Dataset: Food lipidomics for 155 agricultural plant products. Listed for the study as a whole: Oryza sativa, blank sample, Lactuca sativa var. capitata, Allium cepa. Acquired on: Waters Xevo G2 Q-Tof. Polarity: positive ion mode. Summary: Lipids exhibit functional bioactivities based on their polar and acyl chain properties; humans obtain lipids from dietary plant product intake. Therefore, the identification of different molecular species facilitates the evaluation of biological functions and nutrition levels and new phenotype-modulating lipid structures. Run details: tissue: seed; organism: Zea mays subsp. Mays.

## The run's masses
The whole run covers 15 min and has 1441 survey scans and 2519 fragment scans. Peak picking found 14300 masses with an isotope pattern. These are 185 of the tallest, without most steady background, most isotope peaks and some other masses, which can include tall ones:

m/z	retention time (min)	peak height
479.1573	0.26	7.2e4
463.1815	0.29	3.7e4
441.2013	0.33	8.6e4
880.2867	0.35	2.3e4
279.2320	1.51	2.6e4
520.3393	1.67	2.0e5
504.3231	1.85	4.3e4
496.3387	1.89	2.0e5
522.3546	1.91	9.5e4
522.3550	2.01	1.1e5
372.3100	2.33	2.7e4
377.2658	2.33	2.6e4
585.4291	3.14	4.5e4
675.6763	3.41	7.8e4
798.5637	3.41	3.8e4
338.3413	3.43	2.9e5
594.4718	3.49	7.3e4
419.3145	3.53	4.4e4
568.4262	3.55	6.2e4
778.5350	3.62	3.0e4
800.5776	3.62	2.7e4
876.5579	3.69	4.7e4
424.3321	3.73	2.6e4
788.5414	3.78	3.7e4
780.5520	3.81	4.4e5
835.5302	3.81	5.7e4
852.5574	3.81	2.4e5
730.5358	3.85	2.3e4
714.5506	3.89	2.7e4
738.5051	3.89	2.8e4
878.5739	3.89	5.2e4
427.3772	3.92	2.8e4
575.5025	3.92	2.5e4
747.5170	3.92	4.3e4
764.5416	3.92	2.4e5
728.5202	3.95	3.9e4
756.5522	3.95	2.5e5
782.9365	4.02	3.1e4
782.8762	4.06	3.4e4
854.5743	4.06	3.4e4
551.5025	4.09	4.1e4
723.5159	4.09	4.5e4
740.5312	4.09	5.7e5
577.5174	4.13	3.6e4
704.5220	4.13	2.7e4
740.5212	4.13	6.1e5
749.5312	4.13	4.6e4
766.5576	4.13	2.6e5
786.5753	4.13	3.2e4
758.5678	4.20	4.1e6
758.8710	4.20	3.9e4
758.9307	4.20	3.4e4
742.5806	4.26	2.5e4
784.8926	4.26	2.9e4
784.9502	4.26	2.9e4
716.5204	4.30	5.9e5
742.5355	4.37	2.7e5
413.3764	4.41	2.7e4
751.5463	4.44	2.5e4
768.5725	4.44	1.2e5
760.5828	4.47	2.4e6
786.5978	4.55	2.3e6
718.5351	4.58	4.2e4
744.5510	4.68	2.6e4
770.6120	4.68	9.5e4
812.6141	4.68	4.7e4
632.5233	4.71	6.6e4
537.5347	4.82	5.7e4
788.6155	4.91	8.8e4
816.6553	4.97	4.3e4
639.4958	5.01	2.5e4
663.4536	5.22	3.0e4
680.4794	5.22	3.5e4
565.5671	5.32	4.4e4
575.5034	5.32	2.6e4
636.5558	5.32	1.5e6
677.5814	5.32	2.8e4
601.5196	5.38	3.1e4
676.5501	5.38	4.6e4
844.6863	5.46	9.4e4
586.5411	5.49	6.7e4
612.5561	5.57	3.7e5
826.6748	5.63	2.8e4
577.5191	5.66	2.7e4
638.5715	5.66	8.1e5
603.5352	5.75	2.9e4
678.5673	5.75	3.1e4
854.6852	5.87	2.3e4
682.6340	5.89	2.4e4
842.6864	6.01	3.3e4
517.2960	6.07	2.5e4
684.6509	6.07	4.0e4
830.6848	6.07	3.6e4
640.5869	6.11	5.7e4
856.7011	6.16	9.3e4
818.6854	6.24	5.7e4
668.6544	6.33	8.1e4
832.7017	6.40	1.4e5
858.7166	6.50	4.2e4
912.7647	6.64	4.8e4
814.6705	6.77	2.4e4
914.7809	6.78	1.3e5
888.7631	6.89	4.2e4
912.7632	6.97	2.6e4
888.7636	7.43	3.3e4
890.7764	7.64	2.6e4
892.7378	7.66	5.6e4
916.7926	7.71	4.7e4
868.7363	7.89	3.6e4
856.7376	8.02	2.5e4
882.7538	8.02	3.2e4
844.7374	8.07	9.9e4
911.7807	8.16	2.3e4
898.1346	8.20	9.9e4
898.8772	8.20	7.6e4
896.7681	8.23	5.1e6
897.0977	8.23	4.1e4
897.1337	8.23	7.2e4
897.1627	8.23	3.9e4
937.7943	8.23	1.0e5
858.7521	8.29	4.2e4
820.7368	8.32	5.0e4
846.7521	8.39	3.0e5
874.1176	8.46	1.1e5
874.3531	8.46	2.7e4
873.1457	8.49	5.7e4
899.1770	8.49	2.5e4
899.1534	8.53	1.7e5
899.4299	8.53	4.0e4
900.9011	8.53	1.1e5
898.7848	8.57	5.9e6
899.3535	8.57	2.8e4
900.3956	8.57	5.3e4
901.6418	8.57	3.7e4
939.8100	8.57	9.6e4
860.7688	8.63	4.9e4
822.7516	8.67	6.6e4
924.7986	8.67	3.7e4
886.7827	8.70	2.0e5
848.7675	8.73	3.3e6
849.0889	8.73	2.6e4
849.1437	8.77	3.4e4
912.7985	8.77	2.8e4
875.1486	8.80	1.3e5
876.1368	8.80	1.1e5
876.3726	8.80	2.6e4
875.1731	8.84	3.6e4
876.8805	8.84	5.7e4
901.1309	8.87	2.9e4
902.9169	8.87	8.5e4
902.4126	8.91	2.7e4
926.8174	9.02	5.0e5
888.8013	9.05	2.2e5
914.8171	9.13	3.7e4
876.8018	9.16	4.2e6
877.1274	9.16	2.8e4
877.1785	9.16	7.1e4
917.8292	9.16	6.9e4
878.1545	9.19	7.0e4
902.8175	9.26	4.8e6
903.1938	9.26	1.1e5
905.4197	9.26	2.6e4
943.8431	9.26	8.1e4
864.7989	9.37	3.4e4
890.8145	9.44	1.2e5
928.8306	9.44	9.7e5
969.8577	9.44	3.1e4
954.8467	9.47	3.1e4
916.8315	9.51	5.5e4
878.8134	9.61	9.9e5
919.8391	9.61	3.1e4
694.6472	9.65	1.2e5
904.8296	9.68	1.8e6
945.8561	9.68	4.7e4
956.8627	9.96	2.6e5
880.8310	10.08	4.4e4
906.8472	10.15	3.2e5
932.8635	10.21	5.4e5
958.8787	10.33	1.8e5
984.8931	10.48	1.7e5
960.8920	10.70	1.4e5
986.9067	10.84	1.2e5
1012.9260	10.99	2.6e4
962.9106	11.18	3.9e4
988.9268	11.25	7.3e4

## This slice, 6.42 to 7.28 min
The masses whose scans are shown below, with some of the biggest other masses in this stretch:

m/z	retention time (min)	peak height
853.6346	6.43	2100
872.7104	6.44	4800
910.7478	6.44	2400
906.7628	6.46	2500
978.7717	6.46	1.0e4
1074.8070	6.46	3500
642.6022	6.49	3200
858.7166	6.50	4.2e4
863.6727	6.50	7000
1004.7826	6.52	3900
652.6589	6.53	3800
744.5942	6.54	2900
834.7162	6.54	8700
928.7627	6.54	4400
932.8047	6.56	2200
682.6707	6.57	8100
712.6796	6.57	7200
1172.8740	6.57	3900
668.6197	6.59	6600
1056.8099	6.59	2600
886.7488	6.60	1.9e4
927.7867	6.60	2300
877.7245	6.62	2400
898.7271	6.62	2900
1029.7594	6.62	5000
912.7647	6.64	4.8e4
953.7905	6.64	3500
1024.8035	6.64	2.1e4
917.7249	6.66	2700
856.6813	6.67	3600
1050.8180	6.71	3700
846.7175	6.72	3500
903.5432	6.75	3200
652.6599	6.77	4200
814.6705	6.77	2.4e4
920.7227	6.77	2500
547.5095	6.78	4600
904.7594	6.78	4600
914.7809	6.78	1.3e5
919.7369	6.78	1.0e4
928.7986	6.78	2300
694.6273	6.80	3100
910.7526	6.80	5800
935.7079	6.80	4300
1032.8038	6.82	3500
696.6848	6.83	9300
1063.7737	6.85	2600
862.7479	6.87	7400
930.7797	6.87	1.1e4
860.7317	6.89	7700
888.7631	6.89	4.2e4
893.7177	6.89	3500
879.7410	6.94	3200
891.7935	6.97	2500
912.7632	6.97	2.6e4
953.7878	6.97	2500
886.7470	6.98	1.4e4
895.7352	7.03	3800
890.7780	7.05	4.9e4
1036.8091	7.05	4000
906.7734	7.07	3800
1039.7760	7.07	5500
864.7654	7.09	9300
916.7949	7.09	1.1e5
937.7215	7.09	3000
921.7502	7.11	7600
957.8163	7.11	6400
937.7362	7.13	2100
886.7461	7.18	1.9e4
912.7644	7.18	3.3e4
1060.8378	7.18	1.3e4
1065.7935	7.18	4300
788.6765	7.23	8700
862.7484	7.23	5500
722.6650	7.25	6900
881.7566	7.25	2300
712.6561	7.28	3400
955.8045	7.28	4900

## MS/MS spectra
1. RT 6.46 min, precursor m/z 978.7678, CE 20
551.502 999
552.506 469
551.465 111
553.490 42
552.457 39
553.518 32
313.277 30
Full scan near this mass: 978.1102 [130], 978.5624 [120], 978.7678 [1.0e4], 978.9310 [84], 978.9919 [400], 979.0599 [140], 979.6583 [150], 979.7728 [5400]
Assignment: C54H105O11P, seen as [M+NH4]+: *OCC(COP(=O)(O)OCC(CO)O*)O* with * = 3 chains, 48:0 in total.
Fragment ions: m/z 551.465 C34H63O5+ | m/z 551.502 C35H67O4+ | m/z 553.518 C35H69O4+

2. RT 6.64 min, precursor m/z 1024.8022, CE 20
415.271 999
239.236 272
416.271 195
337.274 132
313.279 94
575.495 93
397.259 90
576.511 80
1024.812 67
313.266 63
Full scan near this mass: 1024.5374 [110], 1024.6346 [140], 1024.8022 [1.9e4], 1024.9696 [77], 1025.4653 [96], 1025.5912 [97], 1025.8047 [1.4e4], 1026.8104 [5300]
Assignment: C59H110NO12+; most likely C59H106O12 as [M+NH4]+. No structure assigned.
Possible structures for C59H106O12 [M+NH4]+ (probability): CCCCCC=CCC=CCCCCCCCC(=O)OCC(COC1OC(C(=O)O)C(O)C(O)C1OC(=O)CCCCCCCCCCCCCCC)OC(=O)CCCCCCCCCCCCCCC 50% | CCCCCC=CCC=CCCCCCCCC(=O)OC(COC(=O)CCCCCCCCCCCCCCC)COC1OC(C(=O)O)C(O)C(O)C1OC(=O)CCCCCCCCCCCCCCC (in silico) 3% | other 47%
Fragment ions: m/z 239.236 C16H31O+ | m/z 337.274 C21H37O3+ | m/z 397.259 C22H37O6+ | m/z 415.271 C22H39O7+ | m/z 1024.812 C59H110NO12+ precursor

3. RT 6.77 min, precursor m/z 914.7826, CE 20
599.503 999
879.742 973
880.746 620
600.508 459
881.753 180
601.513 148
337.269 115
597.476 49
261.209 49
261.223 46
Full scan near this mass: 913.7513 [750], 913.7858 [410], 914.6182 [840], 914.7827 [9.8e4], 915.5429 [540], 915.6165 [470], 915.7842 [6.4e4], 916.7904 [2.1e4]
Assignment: Ion formula probably C57H104NO7+.
Fragment ions: m/z 261.223 C18H29O+ | m/z 599.503 C39H67O4+ | m/z 879.742 C57H99O6+ loss of H2O + NH3 | m/z 880.746 C57H100O6+•

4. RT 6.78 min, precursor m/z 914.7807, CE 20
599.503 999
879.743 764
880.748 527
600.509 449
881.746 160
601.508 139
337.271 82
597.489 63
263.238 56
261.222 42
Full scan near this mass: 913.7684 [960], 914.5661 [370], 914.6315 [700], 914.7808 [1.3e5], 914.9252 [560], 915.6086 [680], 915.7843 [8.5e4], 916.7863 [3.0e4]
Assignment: Ion formula probably C57H104NO7+.
Fragment ions: m/z 261.222 C18H29O+ | m/z 263.238 C18H31O+ | m/z 597.489 C39H65O4+ | m/z 599.503 C39H67O4+ | m/z 879.743 C57H99O6+ loss of H2O + NH3 | m/z 880.748 C57H100O6+•

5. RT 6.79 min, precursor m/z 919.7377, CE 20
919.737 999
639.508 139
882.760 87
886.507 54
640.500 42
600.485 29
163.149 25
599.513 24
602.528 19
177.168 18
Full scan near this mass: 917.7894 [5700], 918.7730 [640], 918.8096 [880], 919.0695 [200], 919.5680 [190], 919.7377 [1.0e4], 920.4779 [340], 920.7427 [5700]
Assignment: Appears at about the same time as scan 3, and together they fit one molecule, C57H100O7, as [M+NH4]+ there and [M+Na]+ here. That would make the ion C57H100NaO7+.

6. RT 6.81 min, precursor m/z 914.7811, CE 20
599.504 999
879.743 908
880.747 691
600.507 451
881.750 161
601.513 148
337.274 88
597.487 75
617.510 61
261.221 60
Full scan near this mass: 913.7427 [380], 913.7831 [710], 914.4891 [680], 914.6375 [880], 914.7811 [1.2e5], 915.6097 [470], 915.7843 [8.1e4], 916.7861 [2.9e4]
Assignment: Ion formula probably C57H104NO7+.
Fragment ions: m/z 261.221 C18H29O+ | m/z 337.274 C21H37O3+ | m/z 597.487 C39H65O4+ | m/z 599.504 C39H67O4+ | m/z 879.743 C57H99O6+ loss of H2O + NH3 | m/z 880.747 C57H100O6+•

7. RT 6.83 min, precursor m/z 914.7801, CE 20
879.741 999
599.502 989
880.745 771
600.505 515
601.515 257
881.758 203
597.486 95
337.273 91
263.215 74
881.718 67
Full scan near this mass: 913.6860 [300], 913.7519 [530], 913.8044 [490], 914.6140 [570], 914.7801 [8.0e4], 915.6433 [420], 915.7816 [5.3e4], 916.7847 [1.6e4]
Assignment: Ion formula probably C57H104NO7+.
Fragment ions: m/z 337.273 C21H37O3+ | m/z 597.486 C39H65O4+ | m/z 599.502 C39H67O4+ | m/z 879.741 C57H99O6+ loss of H2O + NH3

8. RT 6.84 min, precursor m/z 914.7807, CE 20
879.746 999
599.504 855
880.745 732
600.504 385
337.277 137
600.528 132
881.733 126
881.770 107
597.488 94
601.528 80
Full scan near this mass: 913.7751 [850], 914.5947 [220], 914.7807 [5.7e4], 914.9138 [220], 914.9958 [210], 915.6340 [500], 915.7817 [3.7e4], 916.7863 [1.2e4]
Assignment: Ion formula probably C57H104NO7+.
Fragment ions: m/z 337.277 C24H35N+• | m/z 597.488 C39H65O4+ | m/z 599.504 C39H67O4+ | m/z 879.746 C57H99O6+ loss of H2O + NH3

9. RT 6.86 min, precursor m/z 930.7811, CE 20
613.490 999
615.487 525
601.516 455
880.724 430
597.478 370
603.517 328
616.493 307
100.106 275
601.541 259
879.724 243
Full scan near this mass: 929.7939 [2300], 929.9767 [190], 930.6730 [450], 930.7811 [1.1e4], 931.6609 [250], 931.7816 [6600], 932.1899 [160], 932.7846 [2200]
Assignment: Ion formula probably C57H104NO8+. This scan alone may not settle the call.
Fragment ions: m/z 597.478 C38H63NO4+• | m/z 601.516 C39H69O4+ | m/z 601.541 C36H73O6+ | m/z 603.517 C35H71O7+ | m/z 616.493 C38H66NO5+

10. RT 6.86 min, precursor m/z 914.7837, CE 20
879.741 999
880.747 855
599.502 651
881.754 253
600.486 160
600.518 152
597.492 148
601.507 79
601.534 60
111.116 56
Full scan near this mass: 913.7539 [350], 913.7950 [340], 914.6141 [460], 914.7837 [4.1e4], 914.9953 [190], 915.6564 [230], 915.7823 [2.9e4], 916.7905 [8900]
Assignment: Ion formula probably C57H104NO7+.
Fragment ions: m/z 597.492 C39H65O4+ | m/z 599.502 C39H67O4+ | m/z 600.486 C34H66NO7+ | m/z 600.518 C35H70NO6+ | m/z 879.741 C57H99O6+ loss of H2O + NH3 | m/z 880.747 C57H100O6+•

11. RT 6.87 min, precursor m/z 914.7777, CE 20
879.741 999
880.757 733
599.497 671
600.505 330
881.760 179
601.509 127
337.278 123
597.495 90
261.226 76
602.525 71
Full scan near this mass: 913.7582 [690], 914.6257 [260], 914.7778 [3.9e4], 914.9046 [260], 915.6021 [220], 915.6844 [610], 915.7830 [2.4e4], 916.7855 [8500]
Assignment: Ion formula probably C57H104NO7+.
Fragment ions: m/z 337.278 C24H35N+• | m/z 879.741 C57H99O6+ loss of H2O + NH3 | m/z 880.757 C57H100O6+•

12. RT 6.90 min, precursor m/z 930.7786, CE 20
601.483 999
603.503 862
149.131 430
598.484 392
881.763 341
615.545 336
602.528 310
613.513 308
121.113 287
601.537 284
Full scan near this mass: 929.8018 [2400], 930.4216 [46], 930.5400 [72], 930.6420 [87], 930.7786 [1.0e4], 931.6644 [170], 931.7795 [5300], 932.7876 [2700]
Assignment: Ion formula probably C57H104NO8+. This scan alone may not settle the call.
Fragment ions: m/z 598.484 C38H64NO4+ | m/z 601.483 C38H65O5+ | m/z 601.537 C36H73O6+ | m/z 602.528 C39H70O4+•

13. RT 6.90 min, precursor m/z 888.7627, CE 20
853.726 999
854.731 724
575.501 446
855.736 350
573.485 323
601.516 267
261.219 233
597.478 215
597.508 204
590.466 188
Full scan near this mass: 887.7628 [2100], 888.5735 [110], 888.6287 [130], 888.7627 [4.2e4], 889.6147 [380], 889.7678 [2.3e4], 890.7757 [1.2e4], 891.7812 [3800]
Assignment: Ion formula probably C55H102NO7+. Likely class: Glycerolipids.
Fragment ions: m/z 573.485 C37H65O4+ | m/z 575.501 C37H67O4+ | m/z 597.508 C36H69O6+ | m/z 601.516 C39H69O4+ | m/z 853.726 C55H97O6+ loss of H2O + NH3 | m/z 854.731 C55H98O6+•

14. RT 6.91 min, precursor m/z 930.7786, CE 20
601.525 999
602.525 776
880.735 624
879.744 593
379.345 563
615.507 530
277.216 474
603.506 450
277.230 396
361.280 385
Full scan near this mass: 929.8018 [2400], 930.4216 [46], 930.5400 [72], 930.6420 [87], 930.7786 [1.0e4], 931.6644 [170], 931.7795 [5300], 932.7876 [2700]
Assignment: Ion formula probably C57H104NO8+. This scan alone may not settle the call.
Fragment ions: m/z 277.216 C18H29O2+ | m/z 602.525 C39H70O4+• | m/z 880.735 C56H98NO6+

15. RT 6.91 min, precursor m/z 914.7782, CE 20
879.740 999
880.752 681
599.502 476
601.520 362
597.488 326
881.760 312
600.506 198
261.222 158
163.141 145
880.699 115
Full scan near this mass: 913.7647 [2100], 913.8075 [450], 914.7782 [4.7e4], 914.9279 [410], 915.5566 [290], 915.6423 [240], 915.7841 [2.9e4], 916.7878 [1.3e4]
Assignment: Ion formula probably C57H104NO7+.
Fragment ions: m/z 261.222 C18H29O+ | m/z 597.488 C39H65O4+ | m/z 599.502 C39H67O4+ | m/z 601.520 C39H69O4+ | m/z 879.740 C57H99O6+ loss of H2O + NH3 | m/z 880.752 C57H100O6+•

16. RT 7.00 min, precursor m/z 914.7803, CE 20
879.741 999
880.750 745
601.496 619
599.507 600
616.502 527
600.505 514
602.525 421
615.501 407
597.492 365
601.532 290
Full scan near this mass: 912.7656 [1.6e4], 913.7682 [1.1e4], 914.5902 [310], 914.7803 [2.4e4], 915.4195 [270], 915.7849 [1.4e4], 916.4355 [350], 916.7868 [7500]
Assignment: Ion formula probably C57H104NO7+.
Fragment ions: m/z 597.492 C39H65O4+ | m/z 599.507 C39H67O4+ | m/z 602.525 C39H70O4+• | m/z 615.501 C39H67O5+ | m/z 616.502 C39H68O5+• | m/z 879.741 C57H99O6+ loss of H2O + NH3 | m/z 880.750 C57H100O6+•

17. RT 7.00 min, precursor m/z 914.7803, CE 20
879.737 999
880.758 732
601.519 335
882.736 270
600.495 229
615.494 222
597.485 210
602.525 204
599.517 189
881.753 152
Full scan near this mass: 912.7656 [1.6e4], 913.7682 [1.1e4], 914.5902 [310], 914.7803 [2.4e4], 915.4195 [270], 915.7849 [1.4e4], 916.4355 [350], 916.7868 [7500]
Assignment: Ion formula C57H104NO7+; adduct and structure open. This scan alone may not settle the call.

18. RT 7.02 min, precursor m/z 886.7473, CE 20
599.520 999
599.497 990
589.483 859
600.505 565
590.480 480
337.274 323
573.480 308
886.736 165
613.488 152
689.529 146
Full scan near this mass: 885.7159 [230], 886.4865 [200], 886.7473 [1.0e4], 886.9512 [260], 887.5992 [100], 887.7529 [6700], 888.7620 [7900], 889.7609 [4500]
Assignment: Ion formula probably C55H100NO7+.

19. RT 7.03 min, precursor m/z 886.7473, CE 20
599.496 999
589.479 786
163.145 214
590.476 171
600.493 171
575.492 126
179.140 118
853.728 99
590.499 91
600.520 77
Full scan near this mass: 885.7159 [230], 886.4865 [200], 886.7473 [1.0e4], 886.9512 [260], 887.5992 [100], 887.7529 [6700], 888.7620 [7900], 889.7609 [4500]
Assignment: Ion formula C55H100NO7+; adduct and structure open. This scan alone may not settle the call.

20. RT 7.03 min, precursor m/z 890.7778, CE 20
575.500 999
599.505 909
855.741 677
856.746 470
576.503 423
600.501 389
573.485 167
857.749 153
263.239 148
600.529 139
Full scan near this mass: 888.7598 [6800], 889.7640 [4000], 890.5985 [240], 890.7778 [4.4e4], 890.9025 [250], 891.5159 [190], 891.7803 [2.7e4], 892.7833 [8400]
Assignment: C55H104NO7+; most likely C55H100O7 as [M+NH4]+. No structure assigned.
Fragment ions: m/z 573.485 C37H65O4+ | m/z 575.500 C37H67O4+ | m/z 855.741 C55H99O6+ loss of H2O + NH3 | m/z 856.746 C55H100O6+•

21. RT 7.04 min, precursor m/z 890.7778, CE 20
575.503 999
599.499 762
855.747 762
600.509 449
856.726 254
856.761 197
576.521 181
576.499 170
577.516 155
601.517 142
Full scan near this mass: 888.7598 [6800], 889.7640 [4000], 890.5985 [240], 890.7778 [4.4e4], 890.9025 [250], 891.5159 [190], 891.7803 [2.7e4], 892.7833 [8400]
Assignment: Ion formula probably C55H104NO7+.
Fragment ions: m/z 575.503 C37H67O4+ | m/z 576.499 C36H66NO4+ | m/z 576.521 C33H70NO6+ | m/z 577.516 C37H69O4+ | m/z 600.509 C39H68O4+• | m/z 601.517 C39H69O4+ | m/z 855.747 C55H99O6+ loss of H2O + NH3

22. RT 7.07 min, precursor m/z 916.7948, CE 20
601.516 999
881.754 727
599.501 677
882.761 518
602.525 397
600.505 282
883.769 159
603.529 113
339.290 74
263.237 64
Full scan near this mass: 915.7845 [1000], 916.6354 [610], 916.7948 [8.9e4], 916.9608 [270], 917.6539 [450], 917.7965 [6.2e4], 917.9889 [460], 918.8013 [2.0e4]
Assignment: Ion formula probably C57H106NO7+.
Fragment ions: m/z 263.237 C18H31O+ | m/z 339.290 C21H39O3+ | m/z 599.501 C39H67O4+ | m/z 601.516 C39H69O4+ | m/z 602.525 C39H70O4+• | m/z 881.754 C57H101O6+ loss of H2O + NH3 | m/z 882.761 C57H102O6+•

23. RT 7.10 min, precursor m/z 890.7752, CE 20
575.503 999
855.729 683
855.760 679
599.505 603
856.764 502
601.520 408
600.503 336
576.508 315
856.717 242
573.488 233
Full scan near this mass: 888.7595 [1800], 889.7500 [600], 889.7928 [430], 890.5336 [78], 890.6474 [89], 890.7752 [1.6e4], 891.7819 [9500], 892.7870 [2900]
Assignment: Ion formula C55H104NO7+; adduct and structure open. This scan alone may not settle the call.

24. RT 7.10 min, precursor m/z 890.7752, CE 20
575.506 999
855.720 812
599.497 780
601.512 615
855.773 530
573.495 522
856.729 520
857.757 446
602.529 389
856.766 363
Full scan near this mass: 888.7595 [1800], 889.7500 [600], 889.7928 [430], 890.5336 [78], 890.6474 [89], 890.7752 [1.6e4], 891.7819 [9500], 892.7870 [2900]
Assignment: Ion formula C55H104NO7+; adduct and structure open. This scan alone may not settle the call.
Fragment ions: m/z 575.506 C37H67O4+ | m/z 602.529 C39H70O4+• | m/z 855.773 C55H101NO5+•

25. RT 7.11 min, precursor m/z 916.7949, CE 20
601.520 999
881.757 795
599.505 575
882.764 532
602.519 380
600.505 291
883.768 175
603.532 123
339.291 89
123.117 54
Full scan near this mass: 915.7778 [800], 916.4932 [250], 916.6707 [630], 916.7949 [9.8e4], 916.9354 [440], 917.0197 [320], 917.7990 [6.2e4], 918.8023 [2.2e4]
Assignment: Ion formula probably C57H106NO7+.
Fragment ions: m/z 123.117 C9H15+ | m/z 339.291 C21H39O3+ | m/z 599.505 C39H67O4+ | m/z 601.520 C39H69O4+ | m/z 603.532 C39H71O4+ | m/z 881.757 C57H101O6+ loss of H2O + NH3 | m/z 882.764 C57H102O6+•

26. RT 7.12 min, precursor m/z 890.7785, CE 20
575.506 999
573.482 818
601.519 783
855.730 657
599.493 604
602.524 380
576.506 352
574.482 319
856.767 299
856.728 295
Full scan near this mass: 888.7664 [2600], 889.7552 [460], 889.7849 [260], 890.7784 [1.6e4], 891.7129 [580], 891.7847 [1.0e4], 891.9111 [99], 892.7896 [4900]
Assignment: Ion formula probably C55H104NO7+. This scan alone may not settle the call.

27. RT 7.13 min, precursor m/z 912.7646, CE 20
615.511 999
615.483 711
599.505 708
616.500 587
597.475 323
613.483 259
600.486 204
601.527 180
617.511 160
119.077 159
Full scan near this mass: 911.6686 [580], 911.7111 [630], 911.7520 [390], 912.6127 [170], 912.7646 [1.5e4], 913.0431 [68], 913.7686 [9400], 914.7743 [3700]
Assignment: Ion formula C57H102NO7+; adduct and structure open. This scan alone may not settle the call.
Fragment ions: m/z 599.505 C39H67O4+ | m/z 600.486 C34H66NO7+ | m/z 613.483 C39H65O5+ | m/z 615.483 C38H65NO5+• | m/z 617.511 C39H69O5+

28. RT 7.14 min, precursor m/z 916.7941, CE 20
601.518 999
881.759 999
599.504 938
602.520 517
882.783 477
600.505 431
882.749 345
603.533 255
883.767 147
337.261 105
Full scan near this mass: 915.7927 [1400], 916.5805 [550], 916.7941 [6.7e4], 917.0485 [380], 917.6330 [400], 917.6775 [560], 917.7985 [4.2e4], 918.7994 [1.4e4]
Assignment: Ion formula probably C57H106NO7+.
Fragment ions: m/z 599.504 C39H67O4+ | m/z 601.518 C39H69O4+ | m/z 603.533 C39H71O4+ | m/z 881.759 C57H101O6+ loss of H2O + NH3 | m/z 883.767 C56H101NO6+•

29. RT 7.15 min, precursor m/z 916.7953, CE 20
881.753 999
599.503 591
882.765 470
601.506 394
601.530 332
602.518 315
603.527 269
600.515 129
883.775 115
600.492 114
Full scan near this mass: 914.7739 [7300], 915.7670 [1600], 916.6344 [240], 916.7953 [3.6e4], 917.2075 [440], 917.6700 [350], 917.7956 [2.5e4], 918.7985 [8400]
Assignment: Ion formula C57H106NO7+; adduct and structure open. Likely class: Glycerolipids.
Fragment ions: m/z 599.503 C39H67O4+ | m/z 600.515 C39H68O4+• | m/z 601.506 C35H69O7+ | m/z 602.518 C38H68NO4+ | m/z 882.765 C57H102O6+•

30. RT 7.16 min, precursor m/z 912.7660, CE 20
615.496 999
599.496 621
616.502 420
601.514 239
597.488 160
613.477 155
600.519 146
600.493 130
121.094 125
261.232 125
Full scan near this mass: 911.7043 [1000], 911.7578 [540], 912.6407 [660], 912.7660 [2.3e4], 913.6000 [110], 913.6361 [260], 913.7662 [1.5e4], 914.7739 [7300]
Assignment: Ion formula probably C57H102NO7+.
Fragment ions: m/z 597.488 C39H65O4+ | m/z 600.519 C35H70NO6+ | m/z 615.496 C39H67O5+ | m/z 616.502 C39H68O5+•

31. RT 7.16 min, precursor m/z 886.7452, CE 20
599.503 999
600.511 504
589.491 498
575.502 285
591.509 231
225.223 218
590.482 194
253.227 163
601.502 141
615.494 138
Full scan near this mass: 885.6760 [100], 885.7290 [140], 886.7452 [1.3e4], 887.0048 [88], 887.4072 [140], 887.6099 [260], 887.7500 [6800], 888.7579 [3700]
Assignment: Ion formula C55H100NO7+; adduct and structure open. This scan alone may not settle the call.
Fragment ions: m/z 575.502 C37H67O4+ | m/z 599.503 C39H67O4+ | m/z 600.511 C39H68O4+• | m/z 601.502 C35H69O7+ | m/z 615.494 C39H67O5+

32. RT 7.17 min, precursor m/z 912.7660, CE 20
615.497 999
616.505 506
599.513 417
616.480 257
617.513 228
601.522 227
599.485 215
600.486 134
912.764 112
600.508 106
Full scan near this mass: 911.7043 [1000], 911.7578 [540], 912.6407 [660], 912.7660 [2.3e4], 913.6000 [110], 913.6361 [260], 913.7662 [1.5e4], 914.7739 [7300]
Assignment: Ion formula probably C57H102NO7+. This scan alone may not settle the call.
Fragment ions: m/z 599.485 C35H67O7+ | m/z 600.486 C34H66NO7+ | m/z 600.508 C39H68O4+• | m/z 601.522 C39H69O4+ | m/z 615.497 C39H67O5+ | m/z 616.505 C39H68O5+• | m/z 617.513 C39H69O5+ | m/z 912.764 C57H102NO7+ precursor

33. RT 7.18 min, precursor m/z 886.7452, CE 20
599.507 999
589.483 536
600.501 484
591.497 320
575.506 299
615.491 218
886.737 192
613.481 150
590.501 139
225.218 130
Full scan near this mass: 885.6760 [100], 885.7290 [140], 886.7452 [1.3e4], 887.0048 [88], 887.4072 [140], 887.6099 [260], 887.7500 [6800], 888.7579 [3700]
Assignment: Ion formula C55H100NO7+; adduct and structure open. Likely class: Glycerolipids. This scan alone may not settle the call.
Fragment ions: m/z 575.506 C37H67O4+ | m/z 589.483 C37H65O5+ | m/z 590.501 C33H68NO7+ | m/z 591.497 C37H67O5+ | m/z 599.507 C39H67O4+ | m/z 600.501 C38H66NO4+ | m/z 613.481 C39H65O5+

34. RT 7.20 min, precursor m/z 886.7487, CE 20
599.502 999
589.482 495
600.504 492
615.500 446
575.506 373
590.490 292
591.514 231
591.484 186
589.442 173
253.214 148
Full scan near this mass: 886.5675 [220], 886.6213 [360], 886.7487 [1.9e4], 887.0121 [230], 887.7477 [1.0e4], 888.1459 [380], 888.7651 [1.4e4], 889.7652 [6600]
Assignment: Ion formula probably C55H100NO7+.
Fragment ions: m/z 575.506 C37H67O4+ | m/z 589.482 C37H65O5+ | m/z 590.490 C37H66O5+• | m/z 591.484 C36H65NO5+• | m/z 599.502 C39H67O4+ | m/z 615.500 C39H67O5+

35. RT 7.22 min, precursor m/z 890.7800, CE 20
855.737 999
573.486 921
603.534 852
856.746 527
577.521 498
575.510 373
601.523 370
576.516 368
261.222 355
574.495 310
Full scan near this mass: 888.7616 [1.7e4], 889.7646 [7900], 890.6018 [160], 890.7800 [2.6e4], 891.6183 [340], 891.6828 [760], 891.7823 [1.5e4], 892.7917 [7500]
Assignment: Ion formula probably C55H104NO7+.
Fragment ions: m/z 261.222 C18H29O+ | m/z 573.486 C37H65O4+ | m/z 574.495 C37H66O4+• | m/z 576.516 C33H70NO6+ | m/z 577.521 C37H69O4+ | m/z 601.523 C39H69O4+ | m/z 603.534 C39H71O4+ | m/z 856.746 C55H100O6+•

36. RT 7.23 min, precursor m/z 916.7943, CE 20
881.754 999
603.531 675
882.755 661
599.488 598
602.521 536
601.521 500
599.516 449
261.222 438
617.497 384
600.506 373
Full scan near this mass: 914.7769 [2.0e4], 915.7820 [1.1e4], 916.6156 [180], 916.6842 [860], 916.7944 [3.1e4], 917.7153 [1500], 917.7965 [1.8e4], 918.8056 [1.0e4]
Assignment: Ion formula C57H106NO7+; adduct and structure open. This scan alone may not settle the call.
Fragment ions: m/z 261.222 C18H29O+ | m/z 599.488 C35H67O7+ | m/z 601.521 C39H69O4+ | m/z 617.497 C38H67NO5+• | m/z 881.754 C57H101O6+ loss of H2O + NH3 | m/z 882.755 C56H100NO6+

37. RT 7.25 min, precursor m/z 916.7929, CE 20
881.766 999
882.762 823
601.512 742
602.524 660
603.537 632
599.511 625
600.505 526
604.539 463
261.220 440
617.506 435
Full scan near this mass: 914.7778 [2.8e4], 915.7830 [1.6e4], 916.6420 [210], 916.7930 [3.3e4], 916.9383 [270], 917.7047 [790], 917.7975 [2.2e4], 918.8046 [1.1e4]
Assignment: Ion formula C57H106NO7+; adduct and structure open. Likely class: Glycerolipids. This scan alone may not settle the call.
Fragment ions: m/z 261.220 C18H29O+ | m/z 602.524 C39H70O4+• | m/z 603.537 C39H71O4+ | m/z 604.539 C39H72O4+• | m/z 882.762 C57H102O6+•

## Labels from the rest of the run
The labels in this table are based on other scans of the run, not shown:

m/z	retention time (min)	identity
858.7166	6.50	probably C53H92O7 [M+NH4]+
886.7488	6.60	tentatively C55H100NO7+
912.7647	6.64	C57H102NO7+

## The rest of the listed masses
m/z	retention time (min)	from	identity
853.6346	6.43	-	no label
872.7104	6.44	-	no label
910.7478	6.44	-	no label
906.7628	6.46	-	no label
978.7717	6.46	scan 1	probably C54H105O11P [M+NH4]+
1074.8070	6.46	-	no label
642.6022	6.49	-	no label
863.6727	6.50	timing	probably [M+Na]+ of the molecule that gives 858.7166 (C53H92O7)
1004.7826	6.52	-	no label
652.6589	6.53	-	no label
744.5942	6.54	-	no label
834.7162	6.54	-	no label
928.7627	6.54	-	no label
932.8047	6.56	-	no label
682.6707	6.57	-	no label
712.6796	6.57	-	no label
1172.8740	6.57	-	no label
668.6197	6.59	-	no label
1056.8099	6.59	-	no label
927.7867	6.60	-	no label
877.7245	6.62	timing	probably [M+H-H2O]+ of the molecule that gives 912.7647 (C57H98O7)
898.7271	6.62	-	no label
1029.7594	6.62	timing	probably [M+Na]+ of the molecule that gives 1024.8035 (C59H106O12)
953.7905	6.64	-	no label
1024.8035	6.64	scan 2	probably C59H106O12 [M+NH4]+
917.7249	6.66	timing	probably [M+Na]+ of the molecule that gives 912.7647 (C57H98O7)
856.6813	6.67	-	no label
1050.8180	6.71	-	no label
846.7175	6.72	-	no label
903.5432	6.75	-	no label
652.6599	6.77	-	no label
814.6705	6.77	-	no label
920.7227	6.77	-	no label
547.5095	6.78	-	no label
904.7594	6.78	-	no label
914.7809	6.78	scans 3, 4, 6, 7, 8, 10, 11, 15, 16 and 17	tentatively C57H104NO7+, which with 919.7369 and 935.7079 fits [M+NH4]+ of C57H100O7
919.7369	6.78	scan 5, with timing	probably [M+Na]+ of the molecule that gives 914.7809 (tentatively C57H100O7)
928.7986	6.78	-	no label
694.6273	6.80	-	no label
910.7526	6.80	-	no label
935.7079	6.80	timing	probably [M+K]+ of the molecule that gives 914.7809 (tentatively C57H100O7)
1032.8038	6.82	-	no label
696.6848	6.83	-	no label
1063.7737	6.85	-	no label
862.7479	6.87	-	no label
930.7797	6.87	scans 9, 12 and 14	tentatively C57H104NO8+
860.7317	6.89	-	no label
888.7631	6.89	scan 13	tentatively C55H102NO7+
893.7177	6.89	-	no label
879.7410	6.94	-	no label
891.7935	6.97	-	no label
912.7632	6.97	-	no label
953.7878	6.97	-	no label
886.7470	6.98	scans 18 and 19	tentatively C55H100NO7+
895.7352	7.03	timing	probably [M+Na]+ of the molecule that gives 890.7780 (C55H100O7)
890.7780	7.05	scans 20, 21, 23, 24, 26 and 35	probably C55H100O7 [M+NH4]+
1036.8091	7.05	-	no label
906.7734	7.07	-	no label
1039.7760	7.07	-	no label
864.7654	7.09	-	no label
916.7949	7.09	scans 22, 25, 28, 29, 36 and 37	tentatively C57H106NO7+, which with 921.7502 and 937.7215 fits [M+NH4]+ of C57H102O7
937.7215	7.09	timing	probably [M+K]+ of the molecule that gives 916.7949 (tentatively C57H102O7)
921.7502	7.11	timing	probably [M+Na]+ of the molecule that gives 916.7949 (tentatively C57H102O7)
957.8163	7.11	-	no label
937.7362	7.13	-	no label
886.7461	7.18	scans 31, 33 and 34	probably C55H100NO7+
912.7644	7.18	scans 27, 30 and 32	probably C57H102NO7+
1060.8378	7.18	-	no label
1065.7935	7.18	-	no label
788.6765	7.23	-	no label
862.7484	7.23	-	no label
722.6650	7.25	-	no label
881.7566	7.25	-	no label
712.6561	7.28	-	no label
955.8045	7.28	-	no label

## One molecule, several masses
- At 6.50 min, 2 masses probably come from one molecule, C53H92O7: 858.7166 [M+NH4]+ and 863.6727 [M+Na]+.
- At 6.64 min, 2 masses probably come from one molecule, C59H106O12: 1024.8035 [M+NH4]+ and 1029.7594 [M+Na]+.
- At 6.64 min, 3 masses probably come from one molecule, C57H98O7: 912.7647 [M+NH4]+, 917.7249 [M+Na]+ and 877.7245 [M+H-H2O]+.
- At 6.78 min, 3 masses probably come from one molecule, C57H100O7: 914.7809 [M+NH4]+, 919.7369 [M+Na]+ and 935.7079 [M+K]+.
- At 7.05 min, 2 masses probably come from one molecule, C55H100O7: 890.7780 [M+NH4]+ and 895.7352 [M+Na]+.
- At 7.09 min, 3 masses probably come from one molecule, C57H102O7: 916.7949 [M+NH4]+, 921.7502 [M+Na]+ and 937.7215 [M+K]+.